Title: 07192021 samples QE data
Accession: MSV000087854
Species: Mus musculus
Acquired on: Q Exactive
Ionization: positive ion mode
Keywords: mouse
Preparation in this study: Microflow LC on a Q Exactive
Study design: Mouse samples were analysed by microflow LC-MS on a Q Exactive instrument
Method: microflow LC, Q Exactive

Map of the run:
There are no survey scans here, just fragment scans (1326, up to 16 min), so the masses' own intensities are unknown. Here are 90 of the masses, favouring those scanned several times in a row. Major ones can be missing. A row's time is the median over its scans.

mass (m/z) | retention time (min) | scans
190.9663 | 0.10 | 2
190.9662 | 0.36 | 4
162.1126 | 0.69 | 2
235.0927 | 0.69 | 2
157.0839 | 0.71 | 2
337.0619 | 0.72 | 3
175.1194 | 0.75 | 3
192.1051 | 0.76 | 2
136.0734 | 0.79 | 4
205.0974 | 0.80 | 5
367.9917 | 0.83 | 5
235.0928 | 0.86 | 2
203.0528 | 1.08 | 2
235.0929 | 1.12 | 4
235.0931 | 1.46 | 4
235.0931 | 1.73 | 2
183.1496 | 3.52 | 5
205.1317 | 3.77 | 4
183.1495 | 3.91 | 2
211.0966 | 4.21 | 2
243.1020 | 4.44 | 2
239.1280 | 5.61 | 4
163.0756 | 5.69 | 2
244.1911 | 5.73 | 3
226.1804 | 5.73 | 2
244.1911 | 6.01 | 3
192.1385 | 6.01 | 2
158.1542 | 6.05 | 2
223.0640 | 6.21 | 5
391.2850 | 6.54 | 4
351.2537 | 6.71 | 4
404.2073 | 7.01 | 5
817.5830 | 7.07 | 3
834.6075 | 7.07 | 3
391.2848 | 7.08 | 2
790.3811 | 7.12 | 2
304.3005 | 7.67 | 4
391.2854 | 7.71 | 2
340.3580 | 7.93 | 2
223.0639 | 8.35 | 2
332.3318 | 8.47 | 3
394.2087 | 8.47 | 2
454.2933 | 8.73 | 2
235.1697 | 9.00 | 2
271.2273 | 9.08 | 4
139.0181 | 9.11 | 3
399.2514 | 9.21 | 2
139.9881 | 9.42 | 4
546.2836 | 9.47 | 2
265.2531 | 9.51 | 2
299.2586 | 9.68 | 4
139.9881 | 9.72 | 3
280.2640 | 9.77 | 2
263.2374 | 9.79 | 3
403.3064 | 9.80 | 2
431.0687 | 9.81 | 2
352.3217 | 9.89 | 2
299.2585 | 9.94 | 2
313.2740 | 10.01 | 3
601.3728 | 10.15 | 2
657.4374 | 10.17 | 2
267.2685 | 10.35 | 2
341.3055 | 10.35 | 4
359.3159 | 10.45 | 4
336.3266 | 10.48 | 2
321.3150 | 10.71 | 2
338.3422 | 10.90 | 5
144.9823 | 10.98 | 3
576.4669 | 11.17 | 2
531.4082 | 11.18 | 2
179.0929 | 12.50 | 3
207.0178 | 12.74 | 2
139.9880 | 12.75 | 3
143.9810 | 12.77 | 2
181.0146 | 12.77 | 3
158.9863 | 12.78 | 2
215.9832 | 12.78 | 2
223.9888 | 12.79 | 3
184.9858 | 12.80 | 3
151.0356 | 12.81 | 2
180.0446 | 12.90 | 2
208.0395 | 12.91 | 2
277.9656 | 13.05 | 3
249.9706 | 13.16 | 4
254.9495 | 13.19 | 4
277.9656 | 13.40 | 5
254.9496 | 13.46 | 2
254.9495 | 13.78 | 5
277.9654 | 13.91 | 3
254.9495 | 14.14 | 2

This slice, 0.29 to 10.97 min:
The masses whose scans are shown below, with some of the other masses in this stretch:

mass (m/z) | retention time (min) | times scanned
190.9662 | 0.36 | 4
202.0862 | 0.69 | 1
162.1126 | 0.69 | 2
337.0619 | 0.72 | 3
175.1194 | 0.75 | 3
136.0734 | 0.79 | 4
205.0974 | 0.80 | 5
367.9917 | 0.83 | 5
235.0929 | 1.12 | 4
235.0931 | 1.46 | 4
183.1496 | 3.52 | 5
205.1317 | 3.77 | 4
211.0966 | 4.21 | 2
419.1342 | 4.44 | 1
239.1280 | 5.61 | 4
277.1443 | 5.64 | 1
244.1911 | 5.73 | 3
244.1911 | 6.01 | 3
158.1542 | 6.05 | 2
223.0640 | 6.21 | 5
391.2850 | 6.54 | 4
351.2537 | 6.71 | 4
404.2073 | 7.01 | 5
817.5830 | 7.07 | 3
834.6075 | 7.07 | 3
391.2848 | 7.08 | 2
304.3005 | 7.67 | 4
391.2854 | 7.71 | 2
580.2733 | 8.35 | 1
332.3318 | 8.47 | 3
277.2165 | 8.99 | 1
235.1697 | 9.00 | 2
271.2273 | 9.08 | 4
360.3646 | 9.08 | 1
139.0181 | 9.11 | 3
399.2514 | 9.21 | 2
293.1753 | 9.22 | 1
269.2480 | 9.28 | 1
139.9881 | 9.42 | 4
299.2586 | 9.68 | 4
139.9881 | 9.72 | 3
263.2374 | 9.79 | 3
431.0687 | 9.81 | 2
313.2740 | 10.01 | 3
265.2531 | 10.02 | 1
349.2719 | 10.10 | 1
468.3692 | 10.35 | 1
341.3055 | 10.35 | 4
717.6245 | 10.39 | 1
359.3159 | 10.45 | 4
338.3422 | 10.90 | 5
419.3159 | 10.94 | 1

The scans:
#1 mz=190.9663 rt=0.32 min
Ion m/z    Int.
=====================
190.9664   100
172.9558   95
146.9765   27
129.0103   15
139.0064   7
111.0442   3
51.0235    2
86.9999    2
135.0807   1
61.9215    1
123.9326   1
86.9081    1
C7H5Cl2O2+; most likely C7H4Cl2O2 as [M+H]+. No structure assigned. Estimated probability 0.99.
Structure candidates for C7H4Cl2O2 [M+H]+, most likely first: 0.38 2,4-Dichlorobenzoic acid, O=C(O)c1ccc(Cl)cc1Cl; 0.10 2,6-dichlorobenzoic acid, O=C(O)c1c(Cl)cccc1Cl; 0.09 2,5-dichlorobenzoic acid, O=C(O)c1cc(Cl)ccc1Cl; 0.05 3,4-dichlorobenzoic acid, O=C(O)c1ccc(Cl)c(Cl)c1; 0.05 2,3-dichlorobenzoic acid, O=C(O)c1cccc(Cl)c1Cl; 0.33 something else
Annotated peaks: 146.9765 = C6H5Cl2+ (CO2 lost); 172.9558 = C7H3Cl2O+ (H2O lost); 190.9664 = C7H5Cl2O2+ (precursor)

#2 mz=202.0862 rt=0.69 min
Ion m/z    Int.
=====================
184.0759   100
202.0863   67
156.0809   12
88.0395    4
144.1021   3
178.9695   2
Best formula C12H11NO2 as [M+H]+; not identified further.
Annotated peaks: 88.0395 = C3H6NO2+; 156.0809 = C11H10N+ (CH2O2 lost); 184.0759 = C12H10NO+ (H2O lost); 202.0863 = C12H12NO2+ (precursor)

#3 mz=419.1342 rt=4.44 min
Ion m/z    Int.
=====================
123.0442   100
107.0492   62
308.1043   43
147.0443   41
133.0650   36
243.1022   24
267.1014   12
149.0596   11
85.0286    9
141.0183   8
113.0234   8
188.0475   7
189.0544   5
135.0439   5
C21H23O9+; most likely C21H22O9 as [M+H]+. No structure assigned. Estimated probability 0.89.
Structure candidates for C21H22O9 [M+H]+, most likely first: 0.48 Equol 7-O-glucuronide, O=C(O)C1OC(Oc2ccc3c(c2)OCC(c2ccc(O)cc2)C3)C(O)C(O)C1O; 0.11 Equol 4'-O-glucuronide, O=C(O)C1OC(Oc2ccc(C3COc4cc(O)ccc4C3)cc2)C(O)C(O)C1O; 0.41 something else
Annotated peaks: 85.0286 = C4H5O2+; 107.0492 = C7H7O+; 113.0234 = C5H5O3+; 123.0442 = C7H7O2+; 133.0650 = C9H9O+; 135.0439 = C8H7O2+; 141.0183 = C6H5O4+; 147.0443 = C9H7O2+; 149.0596 = C9H9O2+; 189.0544 = C11H9O3+; 243.1022 = C15H15O3+; 267.1014 = C17H15O3+; 308.1043 = C19H16O4+•

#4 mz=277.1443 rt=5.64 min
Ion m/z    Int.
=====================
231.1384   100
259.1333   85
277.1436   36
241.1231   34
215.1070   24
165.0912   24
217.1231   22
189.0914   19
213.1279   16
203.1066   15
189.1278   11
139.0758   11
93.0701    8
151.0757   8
C16H21O4+; most likely C16H20O4 as [M+H]+. No structure assigned. Estimated probability 0.84.
Structure candidates, most likely first: 0.21 CC1=C(C)C(=O)C(CCC2(C)CCC(=O)O2)=C(C)C1=O as [M+H]+; 0.16 CC(=CCC1=C(C)C(=O)C(C)=C(C)C1=O)CCC(=O)O as [M+H]+; 0.07 Tocopheronic acid, CC1=C(C)C(=O)C(CCC(C)(O)CCC(=O)O)=C(C)C1=O as [M+H-H2O]+; 0.56 something else
Annotated peaks: 93.0701 = C7H9+; 139.0758 = C8H11O2+; 151.0757 = C9H11O2+; 165.0912 = C10H13O2+; 189.0914 = C12H13O2+ (C4H8O2 lost); 189.1278 = C13H17O+ (C3H4O3 lost); 203.1066 = C13H15O2+ (C3H6O2 lost); 213.1279 = C15H17O+ (CH2O2 + H2O lost); 215.1070 = C14H15O2+ (C2H6O2 lost); 217.1231 = C14H17O2+ (C2H4O2 lost); 231.1384 = C15H19O2+ (CH2O2 lost); 241.1231 = C16H17O2+ (2 H2O lost); 259.1333 = C16H19O3+ (H2O lost); 277.1436 = C16H21O4+ (precursor)

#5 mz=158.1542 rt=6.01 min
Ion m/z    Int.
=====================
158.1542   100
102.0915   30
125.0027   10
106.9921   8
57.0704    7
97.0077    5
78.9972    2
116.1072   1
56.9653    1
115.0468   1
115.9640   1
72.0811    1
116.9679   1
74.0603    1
Ion formula C9H20NO+; adduct and structure open. Estimated probability 1.00.
Annotated peaks: 57.0704 = C4H9+; 102.0915 = C5H12NO+ (C4H8 lost); 116.1072 = C6H14NO+ (C3H6 lost); 158.1542 = C9H20NO+ (precursor)

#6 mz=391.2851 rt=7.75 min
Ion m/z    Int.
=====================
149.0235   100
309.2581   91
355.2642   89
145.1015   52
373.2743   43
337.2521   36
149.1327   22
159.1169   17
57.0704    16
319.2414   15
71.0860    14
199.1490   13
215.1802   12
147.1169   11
[M+H]+, C24H38O4, CC(CCC(=O)O)C1CCC2C3CCC4CC(O)CCC4(C)C3CC(=O)C12C, 12-Ketolithocholic acid [level 2].
Annotated peaks: 145.1015 = C11H13+; 147.1169 = C11H15+; 149.0235 = C8H5O3+; 149.1327 = C11H17+; 159.1169 = C12H15+; 199.1490 = C15H19+; 215.1802 = C16H23+; 309.2581 = C23H33+; 319.2414 = C24H31+; 337.2521 = C24H33O+ (3 H2O lost); 355.2642 = C24H35O2+ (2 H2O lost); 373.2743 = C24H37O3+ (H2O lost)

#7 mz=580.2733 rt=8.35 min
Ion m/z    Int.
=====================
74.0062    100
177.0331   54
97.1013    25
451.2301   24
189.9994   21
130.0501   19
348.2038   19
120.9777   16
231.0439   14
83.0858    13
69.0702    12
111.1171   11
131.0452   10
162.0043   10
C25H46N3O8S2+; most likely C25H45N3O8S2 as [M+H]+. No structure assigned. Estimated probability 0.97.
Structure candidates for C25H45N3O8S2 [M+H]+, most likely first: 0.19 CCCCCCCCCCCCOC(=O)CCSSCC(NC(=O)CCC(N)C(=O)O)C(=O)NCC(=O)O (in silico); 0.81 something else
Annotated peaks: 69.0702 = C5H9+; 74.0062 = C2H4NS+; 83.0858 = C6H11+; 97.1013 = C7H13+; 111.1171 = C8H15+; 130.0501 = C5H8NO3+; 131.0452 = C4H7N2O3+; 348.2038 = C17H34NO2S2+; 451.2301 = C20H39N2O5S2+

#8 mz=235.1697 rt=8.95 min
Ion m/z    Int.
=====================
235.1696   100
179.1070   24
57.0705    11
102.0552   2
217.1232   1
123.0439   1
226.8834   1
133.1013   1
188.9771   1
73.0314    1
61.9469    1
Ion formula C15H23O2+; adduct and structure open. May be an in-source fragment. Estimated probability 1.00.
Annotated peaks: 57.0705 = C4H9+; 123.0439 = C7H7O2+; 133.1013 = C10H13+; 179.1070 = C11H15O2+ (C4H8 lost); 235.1696 = C15H23O2+ (precursor)

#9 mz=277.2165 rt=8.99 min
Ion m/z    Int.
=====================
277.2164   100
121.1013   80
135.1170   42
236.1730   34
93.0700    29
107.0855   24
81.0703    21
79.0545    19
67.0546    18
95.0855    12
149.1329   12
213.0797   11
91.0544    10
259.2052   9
Ion formula C18H29O2+; adduct and structure open. Estimated probability 1.00.
Annotated peaks: 67.0546 = C5H7+; 79.0545 = C6H7+; 81.0703 = C6H9+; 91.0544 = C7H7+; 93.0700 = C7H9+; 95.0855 = C7H11+; 107.0855 = C8H11+; 121.1013 = C9H13+; 135.1170 = C10H15+; 149.1329 = C11H17+; 259.2052 = C18H27O+ (H2O lost); 277.2164 = C18H29O2+ (precursor)

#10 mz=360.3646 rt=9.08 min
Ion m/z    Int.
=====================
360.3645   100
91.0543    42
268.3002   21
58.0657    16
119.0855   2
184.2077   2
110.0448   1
[M]+ of C25H46N: Cetalkonium, CCCCCCCCCCCCCCCC[N+](C)(C)Cc1ccccc1, or an isomer much like it. Estimated probability 0.97.
Annotated peaks: 58.0657 = C3H8N+; 91.0543 = C7H7+; 119.0855 = C9H11+; 268.3002 = C18H38N+ (C7H8 lost); 360.3645 = C25H46N+ (precursor)

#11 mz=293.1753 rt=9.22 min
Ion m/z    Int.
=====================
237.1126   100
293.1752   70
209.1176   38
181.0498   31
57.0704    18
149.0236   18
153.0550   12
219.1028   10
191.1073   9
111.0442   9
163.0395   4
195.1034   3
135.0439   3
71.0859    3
Ion formula C17H25O4+; adduct and structure open. Estimated probability 0.99.
Annotated peaks: 57.0704 = C4H9+; 111.0442 = C6H7O2+; 149.0236 = C8H5O3+; 153.0550 = C8H9O3+; 181.0498 = C9H9O4+; 191.1073 = C12H15O2+; 209.1176 = C12H17O3+ (C5H8O lost); 219.1028 = C13H15O3+ (C4H10O lost); 237.1126 = C13H17O4+ (C4H8 lost); 293.1752 = C17H25O4+ (precursor)

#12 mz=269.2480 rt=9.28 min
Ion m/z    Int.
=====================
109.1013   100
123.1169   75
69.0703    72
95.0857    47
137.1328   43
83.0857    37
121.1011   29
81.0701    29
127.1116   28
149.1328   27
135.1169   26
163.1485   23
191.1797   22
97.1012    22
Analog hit: FA 18:1 | [M+H]+ | delta -14.0157 | -CH2. (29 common, 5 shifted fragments) That gives C17H32O2 ([M+H]+). Probably one CH2 fewer (demethylated form or lower homolog); the site is not known. Treat the relationship as a lead only.
Annotated peaks: 69.0703 = C5H9+; 81.0701 = C6H9+; 83.0857 = C6H11+; 95.0857 = C7H11+; 97.1012 = C7H13+; 109.1013 = C8H13+; 121.1011 = C9H13+; 123.1169 = C9H15+; 127.1116 = C8H15O+; 135.1169 = C10H15+; 137.1328 = C10H17+; 191.1797 = C14H23+

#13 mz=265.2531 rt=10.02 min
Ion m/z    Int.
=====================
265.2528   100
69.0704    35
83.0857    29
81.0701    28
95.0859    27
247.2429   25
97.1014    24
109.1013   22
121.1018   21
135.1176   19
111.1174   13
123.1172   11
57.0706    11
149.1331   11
C18H33O+; most likely C18H34O2 as [M+H-H2O]+. No structure assigned. Estimated probability 0.92.
Annotated peaks: 57.0706 = C4H9+; 69.0704 = C5H9+; 81.0701 = C6H9+; 83.0857 = C6H11+; 95.0859 = C7H11+; 97.1014 = C7H13+; 109.1013 = C8H13+; 111.1174 = C8H15+; 121.1018 = C9H13+; 123.1172 = C9H15+; 135.1176 = C10H15+; 149.1331 = C11H17+; 247.2429 = C18H31+ (H2O lost); 265.2528 = C18H33O+ (precursor)

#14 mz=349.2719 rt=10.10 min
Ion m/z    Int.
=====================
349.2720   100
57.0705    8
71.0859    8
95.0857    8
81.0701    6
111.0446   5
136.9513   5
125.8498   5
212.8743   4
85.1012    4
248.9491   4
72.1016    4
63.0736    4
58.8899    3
Ion formula C20H38NaO3+; adduct and structure open. Another ion of the same compound would help confirm this. Estimated probability 0.95.
Annotated peaks: 57.0705 = C4H9+; 71.0859 = C5H11+; 81.0701 = C6H9+; 85.1012 = C6H13+; 95.0857 = C7H11+; 111.0446 = C6H7O2+; 349.2720 = C20H38NaO3+ (precursor)

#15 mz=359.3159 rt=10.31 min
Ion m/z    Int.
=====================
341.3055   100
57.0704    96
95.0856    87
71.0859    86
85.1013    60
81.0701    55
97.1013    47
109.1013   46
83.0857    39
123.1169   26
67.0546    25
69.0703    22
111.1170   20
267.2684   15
MG 18:0, C21H42O4, [M+H]+ (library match). The spectrum gives chain length, not branching or attachment site.
Annotated peaks: 57.0704 = C4H9+; 67.0546 = C5H7+; 69.0703 = C5H9+; 71.0859 = C5H11+; 81.0701 = C6H9+; 83.0857 = C6H11+; 85.1013 = C6H13+; 95.0856 = C7H11+; 97.1013 = C7H13+; 109.1013 = C8H13+; 111.1170 = C8H15+; 123.1169 = C9H15+; 267.2684 = C18H35O+ (C3H8O3 lost); 341.3055 = C21H41O3+ (H2O lost)

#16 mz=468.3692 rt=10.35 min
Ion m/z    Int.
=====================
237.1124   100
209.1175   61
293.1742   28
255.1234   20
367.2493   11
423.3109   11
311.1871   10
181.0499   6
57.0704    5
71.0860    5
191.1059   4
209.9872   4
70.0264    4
Precursor ion composition C27H50NO5+; no structure assigned.
Annotated peaks: 57.0704 = C4H9+; 71.0860 = C5H11+; 181.0499 = C9H9O4+; 209.1175 = C12H17O3+; 237.1124 = C13H17O4+; 255.1234 = C13H19O5+; 367.2493 = C21H35O5+; 423.3109 = C25H43O5+ (C2H7N lost)

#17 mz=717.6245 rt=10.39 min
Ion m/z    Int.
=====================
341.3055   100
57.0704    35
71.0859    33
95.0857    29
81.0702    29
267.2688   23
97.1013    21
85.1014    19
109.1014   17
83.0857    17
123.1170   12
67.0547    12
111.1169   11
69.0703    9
Comes out with scan 15, and together they fit one molecule, C21H42O4, as [M+H]+ there and [2M+H]+ here. The ion is then C42H85O8+.
Annotated peaks: 57.0704 = C4H9+; 67.0547 = C5H7+; 69.0703 = C5H9+; 71.0859 = C5H11+; 81.0702 = C6H9+; 83.0857 = C6H11+; 85.1014 = C6H13+; 95.0857 = C7H11+; 97.1013 = C7H13+; 109.1014 = C8H13+; 111.1169 = C8H15+; 123.1170 = C9H15+; 267.2688 = C18H35O+; 341.3055 = C21H41O3+

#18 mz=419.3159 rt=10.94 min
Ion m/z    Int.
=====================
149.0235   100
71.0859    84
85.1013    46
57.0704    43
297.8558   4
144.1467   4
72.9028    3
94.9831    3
Formula C26H42O4 ([M+H]+), rings plus double bonds: 6. No structure assigned.
Annotated peaks: 57.0704 = C4H9+; 71.0859 = C5H11+; 85.1013 = C6H13+; 149.0235 = C8H5O3+

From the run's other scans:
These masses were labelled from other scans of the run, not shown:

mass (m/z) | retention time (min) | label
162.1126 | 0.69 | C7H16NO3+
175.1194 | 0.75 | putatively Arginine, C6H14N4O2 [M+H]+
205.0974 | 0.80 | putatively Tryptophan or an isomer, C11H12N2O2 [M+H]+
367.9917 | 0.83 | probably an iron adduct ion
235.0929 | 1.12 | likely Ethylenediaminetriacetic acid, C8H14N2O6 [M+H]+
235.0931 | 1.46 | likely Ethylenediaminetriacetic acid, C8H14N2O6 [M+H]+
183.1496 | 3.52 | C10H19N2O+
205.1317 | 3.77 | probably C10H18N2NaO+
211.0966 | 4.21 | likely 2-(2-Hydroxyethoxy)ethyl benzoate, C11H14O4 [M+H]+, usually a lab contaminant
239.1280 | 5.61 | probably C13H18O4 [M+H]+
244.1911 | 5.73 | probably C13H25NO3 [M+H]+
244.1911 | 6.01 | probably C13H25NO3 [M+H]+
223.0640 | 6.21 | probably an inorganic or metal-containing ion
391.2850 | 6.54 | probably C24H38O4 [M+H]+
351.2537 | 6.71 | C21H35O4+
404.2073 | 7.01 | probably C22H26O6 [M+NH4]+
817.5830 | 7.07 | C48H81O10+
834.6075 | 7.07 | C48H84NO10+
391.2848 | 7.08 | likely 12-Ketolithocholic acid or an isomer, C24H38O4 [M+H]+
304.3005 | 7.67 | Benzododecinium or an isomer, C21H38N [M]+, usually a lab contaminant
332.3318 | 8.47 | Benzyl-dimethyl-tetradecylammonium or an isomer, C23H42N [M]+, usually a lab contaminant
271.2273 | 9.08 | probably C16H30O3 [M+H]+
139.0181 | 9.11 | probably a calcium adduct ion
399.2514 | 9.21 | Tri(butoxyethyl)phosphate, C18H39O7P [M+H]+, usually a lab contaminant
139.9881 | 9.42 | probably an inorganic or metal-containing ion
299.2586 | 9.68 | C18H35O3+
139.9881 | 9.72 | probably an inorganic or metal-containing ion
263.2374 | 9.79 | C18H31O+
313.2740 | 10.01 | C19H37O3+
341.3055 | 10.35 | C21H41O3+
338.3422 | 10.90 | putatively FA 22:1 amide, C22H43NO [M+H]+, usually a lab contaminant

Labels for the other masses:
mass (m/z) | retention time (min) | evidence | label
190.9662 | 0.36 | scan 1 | probably C7H4Cl2O2 [M+H]+
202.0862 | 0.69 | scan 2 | probably C12H11NO2 [M+H]+
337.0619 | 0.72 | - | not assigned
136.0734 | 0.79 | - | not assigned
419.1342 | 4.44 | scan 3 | probably C21H22O9 [M+H]+
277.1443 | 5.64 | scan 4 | probably C16H20O4 [M+H]+
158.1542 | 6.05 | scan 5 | C9H20NO+
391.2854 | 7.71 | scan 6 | putatively 12-Ketolithocholic acid, C24H38O4 [M+H]+
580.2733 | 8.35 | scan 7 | probably C25H45N3O8S2 [M+H]+
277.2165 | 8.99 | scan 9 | C18H29O2+
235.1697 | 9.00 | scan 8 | C15H23O2+
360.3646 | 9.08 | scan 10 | Cetalkonium or an isomer, C25H46N [M]+, usually a lab contaminant
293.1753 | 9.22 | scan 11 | C17H25O4+
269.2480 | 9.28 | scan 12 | probably C17H32O2 [M+H]+
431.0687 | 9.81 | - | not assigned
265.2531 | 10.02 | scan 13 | probably C18H34O2 [M+H-H2O]+
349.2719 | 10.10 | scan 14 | probably C20H38NaO3+
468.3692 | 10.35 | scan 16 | C27H50NO5+
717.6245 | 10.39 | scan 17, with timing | probably [2M+H]+ of the molecule that gives 359.3159 (putatively MG 18:0)
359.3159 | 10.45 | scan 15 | putatively MG 18:0, C21H42O4 [M+H]+
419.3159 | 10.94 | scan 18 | probably C26H42O4 [M+H]+

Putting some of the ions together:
- At 10.45 min, 2 masses probably come from one molecule, putatively MG 18:0 (C21H42O4): 359.3159 [M+H]+ and 717.6245 [2M+H]+.